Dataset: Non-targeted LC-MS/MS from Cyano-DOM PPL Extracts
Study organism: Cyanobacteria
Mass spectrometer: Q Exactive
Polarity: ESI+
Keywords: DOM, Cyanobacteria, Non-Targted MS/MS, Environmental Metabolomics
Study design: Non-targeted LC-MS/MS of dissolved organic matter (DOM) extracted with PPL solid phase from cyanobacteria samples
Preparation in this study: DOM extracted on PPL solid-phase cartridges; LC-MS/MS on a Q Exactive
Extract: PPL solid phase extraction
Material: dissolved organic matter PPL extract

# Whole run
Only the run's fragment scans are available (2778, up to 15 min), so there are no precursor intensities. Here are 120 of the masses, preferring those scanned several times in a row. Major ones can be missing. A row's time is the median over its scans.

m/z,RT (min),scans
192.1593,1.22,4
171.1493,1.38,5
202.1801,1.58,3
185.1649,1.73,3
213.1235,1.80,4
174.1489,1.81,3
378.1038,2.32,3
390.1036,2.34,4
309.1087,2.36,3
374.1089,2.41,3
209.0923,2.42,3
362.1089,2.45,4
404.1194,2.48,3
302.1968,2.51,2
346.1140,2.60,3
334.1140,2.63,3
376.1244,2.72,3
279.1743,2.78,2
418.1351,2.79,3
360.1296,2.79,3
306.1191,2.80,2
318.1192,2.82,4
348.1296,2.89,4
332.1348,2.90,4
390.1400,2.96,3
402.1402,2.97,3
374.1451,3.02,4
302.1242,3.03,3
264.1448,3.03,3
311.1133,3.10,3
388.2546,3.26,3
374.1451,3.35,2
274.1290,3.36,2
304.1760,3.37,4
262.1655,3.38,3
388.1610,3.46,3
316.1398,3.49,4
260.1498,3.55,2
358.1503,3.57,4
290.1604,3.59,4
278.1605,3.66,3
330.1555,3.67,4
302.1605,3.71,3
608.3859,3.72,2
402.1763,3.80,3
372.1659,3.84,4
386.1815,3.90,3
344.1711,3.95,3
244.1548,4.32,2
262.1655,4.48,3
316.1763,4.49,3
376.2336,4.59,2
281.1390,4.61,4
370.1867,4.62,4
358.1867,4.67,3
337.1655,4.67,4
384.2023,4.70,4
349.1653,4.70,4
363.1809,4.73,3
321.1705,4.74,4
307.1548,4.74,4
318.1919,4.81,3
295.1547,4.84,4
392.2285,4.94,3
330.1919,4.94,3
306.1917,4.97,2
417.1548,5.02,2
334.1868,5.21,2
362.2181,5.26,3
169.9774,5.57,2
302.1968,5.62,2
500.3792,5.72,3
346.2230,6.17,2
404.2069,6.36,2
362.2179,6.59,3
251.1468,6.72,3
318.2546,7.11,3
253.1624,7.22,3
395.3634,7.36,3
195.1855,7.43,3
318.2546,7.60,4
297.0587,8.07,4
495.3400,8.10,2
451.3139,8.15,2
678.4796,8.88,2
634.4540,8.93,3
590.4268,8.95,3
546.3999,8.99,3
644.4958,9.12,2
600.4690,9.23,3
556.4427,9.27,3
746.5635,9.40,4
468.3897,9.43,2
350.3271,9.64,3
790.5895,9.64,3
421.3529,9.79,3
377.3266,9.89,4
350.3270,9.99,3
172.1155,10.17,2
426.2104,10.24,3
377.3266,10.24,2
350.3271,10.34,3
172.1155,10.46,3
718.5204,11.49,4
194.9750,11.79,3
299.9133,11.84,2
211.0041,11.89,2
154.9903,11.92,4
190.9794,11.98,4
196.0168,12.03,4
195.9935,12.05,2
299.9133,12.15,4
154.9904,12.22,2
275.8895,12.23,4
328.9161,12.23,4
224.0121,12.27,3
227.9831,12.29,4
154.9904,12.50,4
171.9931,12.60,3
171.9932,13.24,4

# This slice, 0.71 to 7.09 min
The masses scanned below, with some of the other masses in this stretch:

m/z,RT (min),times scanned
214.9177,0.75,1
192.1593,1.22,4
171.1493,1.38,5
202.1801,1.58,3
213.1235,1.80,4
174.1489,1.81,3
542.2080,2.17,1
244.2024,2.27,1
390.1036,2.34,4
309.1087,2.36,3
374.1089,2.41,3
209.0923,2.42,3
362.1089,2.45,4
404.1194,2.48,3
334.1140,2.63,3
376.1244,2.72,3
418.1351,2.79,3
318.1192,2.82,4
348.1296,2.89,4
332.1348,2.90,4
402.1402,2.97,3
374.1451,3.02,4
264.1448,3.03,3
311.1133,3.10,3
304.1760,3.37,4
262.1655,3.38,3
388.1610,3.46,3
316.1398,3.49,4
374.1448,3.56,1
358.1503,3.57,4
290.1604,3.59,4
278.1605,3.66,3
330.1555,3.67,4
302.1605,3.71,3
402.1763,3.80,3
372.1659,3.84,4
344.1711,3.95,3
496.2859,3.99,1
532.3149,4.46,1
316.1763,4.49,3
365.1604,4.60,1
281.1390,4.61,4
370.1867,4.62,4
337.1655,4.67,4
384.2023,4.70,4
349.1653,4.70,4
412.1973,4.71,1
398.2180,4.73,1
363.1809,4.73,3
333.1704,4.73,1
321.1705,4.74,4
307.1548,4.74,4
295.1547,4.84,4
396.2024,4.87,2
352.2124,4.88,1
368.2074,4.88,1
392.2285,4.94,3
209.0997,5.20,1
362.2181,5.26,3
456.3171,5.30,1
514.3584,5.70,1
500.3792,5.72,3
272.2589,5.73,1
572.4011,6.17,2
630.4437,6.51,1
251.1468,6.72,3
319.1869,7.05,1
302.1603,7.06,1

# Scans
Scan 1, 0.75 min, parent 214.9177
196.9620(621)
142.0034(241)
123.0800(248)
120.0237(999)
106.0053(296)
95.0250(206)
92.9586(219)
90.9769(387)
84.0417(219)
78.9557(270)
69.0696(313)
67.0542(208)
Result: Reads as inorganic or metal-containing ion. This scan alone may not settle the call. Estimated probability 0.78.

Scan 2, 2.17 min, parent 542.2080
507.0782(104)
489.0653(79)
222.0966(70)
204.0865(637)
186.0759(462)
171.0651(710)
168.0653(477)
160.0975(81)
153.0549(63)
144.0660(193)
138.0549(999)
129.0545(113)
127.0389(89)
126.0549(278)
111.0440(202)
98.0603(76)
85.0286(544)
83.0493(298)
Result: Likely formula C21H35NO15 ([M+H]+, ion C21H36NO15+). Estimated probability 0.79.
Fragment ions: 222.0966 C8H16NO6+ | 204.0865 C8H14NO5+ | 186.0759 C8H12NO4+ | 171.0651 C8H11O4+ | 168.0653 C8H10NO3+ | 160.0975 C7H14NO3+ | 153.0549 C8H9O3+ | 144.0660 C6H10NO3+ | 138.0549 C7H8NO2+ | 129.0545 C6H9O3+ | 127.0389 C6H7O3+ | 126.0549 C6H8NO2+ | 111.0440 C6H7O2+ | 98.0603 C5H8NO+ | 85.0286 C4H5O2+ | 83.0493 C5H7O+

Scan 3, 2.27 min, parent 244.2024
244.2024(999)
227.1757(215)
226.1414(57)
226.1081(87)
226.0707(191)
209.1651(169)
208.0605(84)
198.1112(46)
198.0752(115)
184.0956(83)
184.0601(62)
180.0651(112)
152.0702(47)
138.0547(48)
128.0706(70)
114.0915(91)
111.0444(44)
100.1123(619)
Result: Likely formula C12H25N3O2 ([M+H]+, ion C12H26N3O2+). Estimated probability 0.90.
Fragment ions: 244.2024 C12H26N3O2+ (precursor) | 227.1757 C12H23N2O2+ | 209.1651 C12H21N2O+ | 128.0706 C6H10NO2+ | 114.0915 C6H12NO+ | 111.0444 C6H7O2+ | 100.1123 C6H14N+

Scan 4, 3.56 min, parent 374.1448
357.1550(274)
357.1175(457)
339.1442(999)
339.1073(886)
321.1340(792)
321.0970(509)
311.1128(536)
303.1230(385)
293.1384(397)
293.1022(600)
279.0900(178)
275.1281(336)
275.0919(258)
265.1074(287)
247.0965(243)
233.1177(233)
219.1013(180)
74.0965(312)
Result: The ion is C16H24NO9+. Estimated probability 1.00.
Fragment ions: 357.1175 C16H21O9+ | 339.1073 C16H19O8+ | 321.0970 C16H17O7+ | 311.1128 C15H19O7+ | 293.1022 C15H17O6+ | 275.0919 C15H15O5+ | 265.1074 C14H17O5+ | 247.0965 C14H15O4+ | 233.1177 C14H17O3+ | 219.1013 C13H15O3+

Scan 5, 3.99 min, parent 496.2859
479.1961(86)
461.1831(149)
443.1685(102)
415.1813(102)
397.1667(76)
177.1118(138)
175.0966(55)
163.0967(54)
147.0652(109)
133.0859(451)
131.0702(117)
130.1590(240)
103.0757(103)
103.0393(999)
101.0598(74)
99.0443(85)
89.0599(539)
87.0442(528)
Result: Low-mass fragments fit 130.1590 C8H20N+, 103.0757 C5H11O2+, 103.0393 C4H7O3+, 101.0598 C5H9O2+, 99.0443 C5H7O2+, 89.0599 C4H9O2+, 87.0442 C4H7O2+. Possible markers: 89.0599 (polyethylene glycol unit).

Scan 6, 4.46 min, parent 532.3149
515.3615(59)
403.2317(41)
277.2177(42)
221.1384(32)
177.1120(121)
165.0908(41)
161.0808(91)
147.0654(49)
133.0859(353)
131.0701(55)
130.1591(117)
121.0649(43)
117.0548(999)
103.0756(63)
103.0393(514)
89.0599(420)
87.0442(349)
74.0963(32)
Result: Ion formula probably C26H46NO10+. The call may need more than this one scan. Estimated probability 0.66.
Fragment ions: 403.2317 C20H35O8+ | 277.2177 C18H29O2+ | 177.1120 C8H17O4+ | 165.0908 C10H13O2+ | 161.0808 C7H13O4+ | 147.0654 C6H11O4+ | 133.0859 C6H13O3+ | 131.0701 C6H11O3+ | 121.0649 C8H9O+ | 117.0548 C5H9O3+ | 103.0756 C5H11O2+ | 103.0393 C4H7O3+ | 89.0599 C4H9O2+ | 87.0442 C4H7O2+

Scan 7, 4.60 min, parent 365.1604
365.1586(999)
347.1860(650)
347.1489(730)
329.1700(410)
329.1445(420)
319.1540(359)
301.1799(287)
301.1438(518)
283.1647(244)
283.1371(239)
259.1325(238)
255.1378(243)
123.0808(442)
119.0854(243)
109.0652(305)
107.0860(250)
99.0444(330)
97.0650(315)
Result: Likely formula C19H24O7 ([M+H]+, ion C19H25O7+). Estimated probability 0.72.
Fragment ions: 365.1586 C19H25O7+ (precursor) | 347.1489 C19H23O6+ | 319.1540 C18H23O5+ | 301.1438 C18H21O4+ | 259.1325 C16H19O3+ | 255.1378 C17H19O2+ | 123.0808 C8H11O+ | 119.0854 C9H11+ | 109.0652 C7H9O+ | 107.0860 C8H11+ | 99.0444 C5H7O2+ | 97.0650 C6H9O+
Structure candidates for C19H24O7 [M+H]+, most likely first: 6alpha-hydroxyeurycomalactone, CC1=CC(=O)C(O)C2(C)C1C(O)C(=O)C1(C)C3C(=O)OC(C3C)C(O)C12: 7% | Neoabyssomicin A2, CC1CCC(=O)C2C(=O)OC34CC(C)C(C)(OC3=O)C(O)C4C2CC1=O: 3% | something else: 90%

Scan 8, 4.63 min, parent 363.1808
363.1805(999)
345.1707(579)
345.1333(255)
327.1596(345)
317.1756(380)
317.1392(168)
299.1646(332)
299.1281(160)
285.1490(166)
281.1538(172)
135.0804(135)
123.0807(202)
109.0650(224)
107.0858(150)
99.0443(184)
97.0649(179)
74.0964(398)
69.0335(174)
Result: The ion is C20H27O6+. Estimated probability 1.00.
Fragment ions: 363.1805 C20H27O6+ (precursor) | 345.1707 C20H25O5+ | 327.1596 C20H23O4+ | 317.1756 C19H25O4+ | 317.1392 C18H21O5+ | 299.1646 C19H23O3+ | 299.1281 C18H19O4+ | 285.1490 C18H21O3+ | 281.1538 C19H21O2+ | 135.0804 C9H11O+ | 123.0807 C8H11O+ | 109.0650 C7H9O+ | 107.0858 C8H11+ | 99.0443 C5H7O2+ | 97.0649 C6H9O+ | 69.0335 C4H5O+

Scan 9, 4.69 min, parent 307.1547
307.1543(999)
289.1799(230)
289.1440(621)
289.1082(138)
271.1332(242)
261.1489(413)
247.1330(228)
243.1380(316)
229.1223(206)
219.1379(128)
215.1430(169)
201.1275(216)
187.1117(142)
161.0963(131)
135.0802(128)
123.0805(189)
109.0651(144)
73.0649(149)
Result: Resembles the [M+H-H2O]+ spectrum of artemisinin (CC1CCC2C(C)C(=O)OC3OC4(C)CCC1C32OO4, m/z 265.1434); the precursor differs by +C2H2O. Ion formula C17H23O5+. Treat the relationship as a lead only.
Fragment ions: 307.1543 C17H23O5+ (precursor) | 289.1440 C17H21O4+ | 271.1332 C17H19O3+ | 261.1489 C16H21O3+ | 247.1330 C15H19O3+ | 243.1380 C16H19O2+ | 229.1223 C15H17O2+ | 219.1379 C14H19O2+ | 215.1430 C15H19O+ | 201.1275 C14H17O+ | 187.1117 C13H15O+ | 161.0963 C11H13O+ | 135.0802 C9H11O+ | 123.0805 C8H11O+ | 109.0651 C7H9O+

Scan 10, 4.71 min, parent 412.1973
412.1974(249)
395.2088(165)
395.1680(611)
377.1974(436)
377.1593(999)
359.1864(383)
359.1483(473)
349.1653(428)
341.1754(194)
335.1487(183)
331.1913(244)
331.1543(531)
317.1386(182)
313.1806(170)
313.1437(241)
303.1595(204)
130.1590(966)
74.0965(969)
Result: The ion is C20H30NO8+. Estimated probability 0.97.
Fragment ions: 412.1974 C20H30NO8+ (precursor) | 377.1593 C20H25O7+ | 359.1483 C20H23O6+ | 349.1653 C19H25O6+ | 335.1487 C18H23O6+ | 331.1543 C19H23O5+ | 317.1386 C18H21O5+ | 313.1437 C19H21O4+ | 303.1595 C18H23O4+

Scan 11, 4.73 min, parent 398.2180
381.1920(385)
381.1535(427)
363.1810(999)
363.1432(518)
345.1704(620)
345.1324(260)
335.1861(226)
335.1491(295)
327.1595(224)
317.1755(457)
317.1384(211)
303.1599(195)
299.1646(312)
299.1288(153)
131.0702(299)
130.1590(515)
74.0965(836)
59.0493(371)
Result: The ion is C20H32NO7+. Estimated probability 0.99.
Fragment ions: 381.1920 C20H29O7+ | 363.1810 C20H27O6+ | 345.1704 C20H25O5+ | 335.1861 C19H27O5+ | 335.1491 C18H23O6+ | 327.1595 C20H23O4+ | 317.1755 C19H25O4+ | 317.1384 C18H21O5+ | 303.1599 C18H23O4+ | 299.1646 C19H23O3+ | 299.1288 C18H19O4+ | 131.0702 C6H11O3+ | 59.0493 C3H7O+

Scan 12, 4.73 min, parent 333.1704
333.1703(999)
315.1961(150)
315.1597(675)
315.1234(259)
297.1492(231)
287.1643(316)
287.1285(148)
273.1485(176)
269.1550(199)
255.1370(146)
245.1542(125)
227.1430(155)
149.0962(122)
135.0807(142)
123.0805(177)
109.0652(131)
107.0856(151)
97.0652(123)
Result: The ion is C19H25O5+. Estimated probability 1.00.
Fragment ions: 333.1703 C19H25O5+ (precursor) | 315.1597 C19H23O4+ | 297.1492 C19H21O3+ | 287.1643 C18H23O3+ | 287.1285 C17H19O4+ | 273.1485 C17H21O3+ | 269.1550 C18H21O2+ | 255.1370 C17H19O2+ | 245.1542 C16H21O2+ | 227.1430 C16H19O+ | 149.0962 C10H13O+ | 135.0807 C9H11O+ | 123.0805 C8H11O+ | 109.0652 C7H9O+ | 107.0856 C8H11+ | 97.0652 C6H9O+

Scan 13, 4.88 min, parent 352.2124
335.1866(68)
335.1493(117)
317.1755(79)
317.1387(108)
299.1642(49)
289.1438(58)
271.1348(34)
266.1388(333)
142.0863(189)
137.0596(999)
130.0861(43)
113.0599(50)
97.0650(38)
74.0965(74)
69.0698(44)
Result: The ion is C19H30NO5+. Estimated probability 0.99.
Fragment ions: 335.1866 C19H27O5+ | 317.1755 C19H25O4+ | 299.1642 C19H23O3+ | 289.1438 C17H21O4+ | 266.1388 C14H20NO4+ | 142.0863 C7H12NO2+ | 137.0596 C8H9O2+ | 130.0861 C6H12NO2+ | 113.0599 C6H9O2+ | 74.0965 C4H12N+ | 69.0698 C5H9+

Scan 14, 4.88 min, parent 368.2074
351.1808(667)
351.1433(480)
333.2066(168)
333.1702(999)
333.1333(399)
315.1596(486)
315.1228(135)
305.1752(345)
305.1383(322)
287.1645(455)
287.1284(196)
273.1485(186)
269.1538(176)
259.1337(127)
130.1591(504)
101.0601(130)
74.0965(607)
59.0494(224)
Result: The ion is C19H30NO6+. Estimated probability 1.00.
Fragment ions: 351.1808 C19H27O6+ | 333.1702 C19H25O5+ | 315.1596 C19H23O4+ | 305.1752 C18H25O4+ | 305.1383 C17H21O5+ | 287.1645 C18H23O3+ | 287.1284 C17H19O4+ | 273.1485 C17H21O3+ | 269.1538 C18H21O2+ | 259.1337 C16H19O3+ | 101.0601 C5H9O2+ | 59.0494 C3H7O+

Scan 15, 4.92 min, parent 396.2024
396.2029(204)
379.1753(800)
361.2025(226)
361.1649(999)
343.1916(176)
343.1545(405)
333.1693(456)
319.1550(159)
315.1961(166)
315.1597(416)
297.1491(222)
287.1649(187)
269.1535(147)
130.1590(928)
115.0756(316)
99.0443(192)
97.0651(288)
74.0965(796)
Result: The ion is C20H30NO7+. Estimated probability 1.00.
Fragment ions: 396.2029 C20H30NO7+ (precursor) | 379.1753 C20H27O7+ | 361.1649 C20H25O6+ | 343.1545 C20H23O5+ | 333.1693 C19H25O5+ | 319.1550 C18H23O5+ | 315.1597 C19H23O4+ | 297.1491 C19H21O3+ | 287.1649 C18H23O3+ | 269.1535 C18H21O2+ | 115.0756 C6H11O2+ | 99.0443 C5H7O2+ | 97.0651 C6H9O+

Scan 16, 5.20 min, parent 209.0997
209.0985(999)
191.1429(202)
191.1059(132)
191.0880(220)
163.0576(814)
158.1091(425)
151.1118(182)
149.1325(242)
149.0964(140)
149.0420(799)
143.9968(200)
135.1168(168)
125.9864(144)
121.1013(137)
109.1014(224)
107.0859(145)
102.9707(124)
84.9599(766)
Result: The ion is C12H17OS+. Estimated probability 1.00.
Fragment ions: 209.0985 C12H17OS+ (precursor) | 163.0576 C10H11S+ | 158.1091 C12H14+• | 151.1118 C10H15O+ | 149.1325 C11H17+ | 149.0964 C10H13O+ | 149.0420 C9H9S+ | 135.1168 C10H15+ | 121.1013 C9H13+ | 109.1014 C8H13+ | 107.0859 C8H11+

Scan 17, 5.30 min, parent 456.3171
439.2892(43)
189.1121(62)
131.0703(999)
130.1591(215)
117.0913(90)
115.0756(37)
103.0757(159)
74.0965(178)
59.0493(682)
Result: The ion is C21H46NO9+. Estimated probability 1.00.
Fragment ions: 439.2892 C21H43O9+ | 189.1121 C9H17O4+ | 131.0703 C6H11O3+ | 117.0913 C6H13O2+ | 103.0757 C5H11O2+ | 59.0493 C3H7O+

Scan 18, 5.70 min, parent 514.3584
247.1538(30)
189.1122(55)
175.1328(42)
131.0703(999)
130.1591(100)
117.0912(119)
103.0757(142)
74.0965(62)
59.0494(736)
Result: Likely formula C24H48O10 ([M+NH4]+, ion C24H52NO10+). Estimated probability 0.97.
Fragment ions: 189.1122 C9H17O4+ | 175.1328 C9H19O3+ | 131.0703 C6H11O3+ | 117.0912 C6H13O2+ | 103.0757 C5H11O2+ | 59.0494 C3H7O+
Structure candidates for C24H48O10 [M+NH4]+, most likely first: CC(O)COC(C)COC(C)COC(C)COC(C)COC(C)COC(C)COC(C)C(=O)O (in silico): 16% | CC(O)COC(C)COC(C)COC(C)C(=O)OC(C)COC(C)COC(C)COC(C)CO: 8% | CC(O)COC(C)COC(C)COC(C)COC(C)COC(C)COC(C)COCCC(=O)O: 4% | something else: 72%

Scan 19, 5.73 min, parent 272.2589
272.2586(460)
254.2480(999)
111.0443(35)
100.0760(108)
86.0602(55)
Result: Likely formula C16H33NO2 ([M+H]+, ion C16H34NO2+). Estimated probability 0.78.
Fragment ions: 272.2586 C16H34NO2+ (precursor) | 254.2480 C16H32NO+ | 100.0760 C5H10NO+ | 86.0602 C4H8NO+
Structure candidates for C16H33NO2 [M+H]+, most likely first: CCCCCCCCCCCCN1CCOC(O)C1 (in silico): 11% | something else: 89%

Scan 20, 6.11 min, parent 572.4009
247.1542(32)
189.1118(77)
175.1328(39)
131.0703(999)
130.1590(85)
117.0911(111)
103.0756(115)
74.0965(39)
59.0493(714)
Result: Likely formula C27H54O11 ([M+NH4]+, ion C27H58NO11+). Estimated probability 0.98.
Fragment ions: 189.1118 C9H17O4+ | 131.0703 C6H11O3+ | 117.0911 C6H13O2+ | 103.0756 C5H11O2+ | 59.0493 C3H7O+
Structure candidates for C27H54O11 [M+NH4]+, most likely first: CC(O)COC(C)COC(C)COC(C)COC(C)COC(C)COC(C)COC(C)COC(C)C(=O)O (in silico): 10% | CC(O)COC(C)COC(C)COC(C)C(=O)OC(C)COC(C)COC(C)COC(C)COC(C)CO: 8% | CC(O)COC(C)COC(C)COC(C)COC(C)COC(C)COC(C)COC(C)COCCC(=O)O: 7% | something else: 75%

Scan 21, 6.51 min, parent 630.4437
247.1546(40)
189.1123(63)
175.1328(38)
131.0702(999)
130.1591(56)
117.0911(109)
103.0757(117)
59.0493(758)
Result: Likely formula C30H60O12 ([M+NH4]+, ion C30H64NO12+). Estimated probability 0.95.
Fragment ions: 247.1546 C12H23O5+ | 189.1123 C9H17O4+ | 131.0702 C6H11O3+ | 117.0911 C6H13O2+ | 103.0757 C5H11O2+ | 59.0493 C3H7O+
Structure candidates for C30H60O12 [M+NH4]+, most likely first: CC(O)COC(C)COC(C)COC(C)COC(C)COC(C)COC(C)COC(C)COC(C)COC(C)C(=O)O (in silico): 11% | CC(O)COC(C)COC(C)COC(C)COC(C)COC(C)COC(C)COC(C)COC(C)COCCC(=O)O: 4% | something else: 85%

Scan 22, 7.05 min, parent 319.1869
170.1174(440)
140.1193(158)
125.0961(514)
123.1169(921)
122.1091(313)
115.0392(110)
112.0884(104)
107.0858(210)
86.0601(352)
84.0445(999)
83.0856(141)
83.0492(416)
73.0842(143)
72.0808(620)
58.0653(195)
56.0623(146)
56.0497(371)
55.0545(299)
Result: C14H27N2O6+ fits the precursor's mass; [M+H]+ of C14H26N2O6. Structure not assigned.
Fragment ions: 170.1174 C9H16NO2+ | 125.0961 C8H13O+ | 123.1169 C9H15+ | 115.0392 C5H7O3+ | 107.0858 C8H11+ | 86.0601 C4H8NO+ | 84.0445 C4H6NO+ | 83.0856 C6H11+ | 83.0492 C5H7O+ | 72.0808 C4H10N+ | 58.0653 C3H8N+ | 56.0497 C3H6N+ | 55.0545 C4H7+

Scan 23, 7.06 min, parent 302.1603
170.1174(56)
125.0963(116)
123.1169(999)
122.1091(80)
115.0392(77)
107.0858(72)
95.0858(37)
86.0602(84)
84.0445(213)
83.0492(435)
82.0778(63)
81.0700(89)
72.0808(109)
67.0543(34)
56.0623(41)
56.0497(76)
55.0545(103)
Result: Comes out with scan 22, and the two masses fit one molecule, C14H26N2O6, as [M+H]+ there and [M+H-NH3]+ here. The ion is then C14H24NO6+.
Fragment ions: 170.1174 C9H16NO2+ | 125.0963 C8H13O+ | 123.1169 C9H15+ | 115.0392 C5H7O3+ | 107.0858 C8H11+ | 86.0602 C4H8NO+ | 84.0445 C4H6NO+ | 83.0492 C5H7O+ | 81.0700 C6H9+ | 72.0808 C4H10N+ | 56.0497 C3H6N+ | 55.0545 C4H7+

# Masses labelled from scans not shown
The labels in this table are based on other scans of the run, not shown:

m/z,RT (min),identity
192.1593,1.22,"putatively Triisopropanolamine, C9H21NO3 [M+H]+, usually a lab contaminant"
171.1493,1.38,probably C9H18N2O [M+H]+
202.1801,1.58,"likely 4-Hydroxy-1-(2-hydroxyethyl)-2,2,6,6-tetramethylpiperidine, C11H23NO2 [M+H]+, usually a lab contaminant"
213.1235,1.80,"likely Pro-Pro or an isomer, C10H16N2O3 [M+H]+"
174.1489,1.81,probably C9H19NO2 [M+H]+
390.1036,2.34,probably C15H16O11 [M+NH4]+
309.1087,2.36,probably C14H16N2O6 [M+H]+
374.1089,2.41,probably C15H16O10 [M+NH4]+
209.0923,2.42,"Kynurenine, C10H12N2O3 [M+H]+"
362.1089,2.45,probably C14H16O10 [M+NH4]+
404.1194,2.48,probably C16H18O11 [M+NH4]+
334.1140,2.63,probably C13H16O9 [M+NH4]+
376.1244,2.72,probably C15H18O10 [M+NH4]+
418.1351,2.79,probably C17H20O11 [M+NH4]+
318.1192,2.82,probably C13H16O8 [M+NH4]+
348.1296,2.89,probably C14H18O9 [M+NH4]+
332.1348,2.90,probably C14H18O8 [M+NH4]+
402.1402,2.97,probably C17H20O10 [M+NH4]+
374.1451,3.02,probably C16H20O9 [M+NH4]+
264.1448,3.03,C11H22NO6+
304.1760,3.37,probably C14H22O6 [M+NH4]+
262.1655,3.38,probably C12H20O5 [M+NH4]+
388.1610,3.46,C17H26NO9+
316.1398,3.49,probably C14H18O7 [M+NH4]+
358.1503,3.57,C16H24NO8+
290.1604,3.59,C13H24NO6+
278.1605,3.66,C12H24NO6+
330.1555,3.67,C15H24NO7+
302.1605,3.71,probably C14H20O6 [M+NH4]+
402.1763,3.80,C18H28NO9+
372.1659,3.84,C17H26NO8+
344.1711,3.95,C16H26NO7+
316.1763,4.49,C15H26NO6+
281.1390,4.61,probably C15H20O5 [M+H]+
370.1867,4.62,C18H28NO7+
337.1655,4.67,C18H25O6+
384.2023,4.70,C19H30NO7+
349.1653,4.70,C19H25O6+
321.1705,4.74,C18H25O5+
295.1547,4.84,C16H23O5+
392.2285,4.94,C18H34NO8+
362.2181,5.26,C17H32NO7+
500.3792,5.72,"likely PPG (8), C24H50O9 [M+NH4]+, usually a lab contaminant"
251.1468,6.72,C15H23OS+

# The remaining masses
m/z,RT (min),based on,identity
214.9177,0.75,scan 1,probably an inorganic or metal-containing ion
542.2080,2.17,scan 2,probably C21H35NO15 [M+H]+
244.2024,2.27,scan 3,probably C12H25N3O2 [M+H]+
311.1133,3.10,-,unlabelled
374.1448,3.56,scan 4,C16H24NO9+
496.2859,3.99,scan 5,unlabelled
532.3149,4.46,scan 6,tentatively C26H46NO10+
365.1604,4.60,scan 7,probably C19H24O7 [M+H]+
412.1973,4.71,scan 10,C20H30NO8+
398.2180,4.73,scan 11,C20H32NO7+
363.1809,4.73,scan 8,C20H27O6+
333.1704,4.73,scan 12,C19H25O5+
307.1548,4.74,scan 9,C17H23O5+
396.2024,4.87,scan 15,C20H30NO7+
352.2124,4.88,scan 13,C19H30NO5+
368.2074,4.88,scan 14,C19H30NO6+
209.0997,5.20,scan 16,C12H17OS+
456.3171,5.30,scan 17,C21H46NO9+
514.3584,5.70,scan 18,probably C24H48O10 [M+NH4]+
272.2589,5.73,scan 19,probably C16H33NO2 [M+H]+
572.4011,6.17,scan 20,probably C27H54O11 [M+NH4]+
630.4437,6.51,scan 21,probably C30H60O12 [M+NH4]+
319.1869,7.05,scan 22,probably C14H26N2O6 [M+H]+
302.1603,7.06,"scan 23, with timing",probably [M+H-NH3]+ of the molecule that gives 319.1869 (C14H26N2O6)

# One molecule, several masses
- At 7.05 min, 2 masses probably come from one molecule, C14H26N2O6: 319.1869 [M+H]+ and 302.1603 [M+H-NH3]+.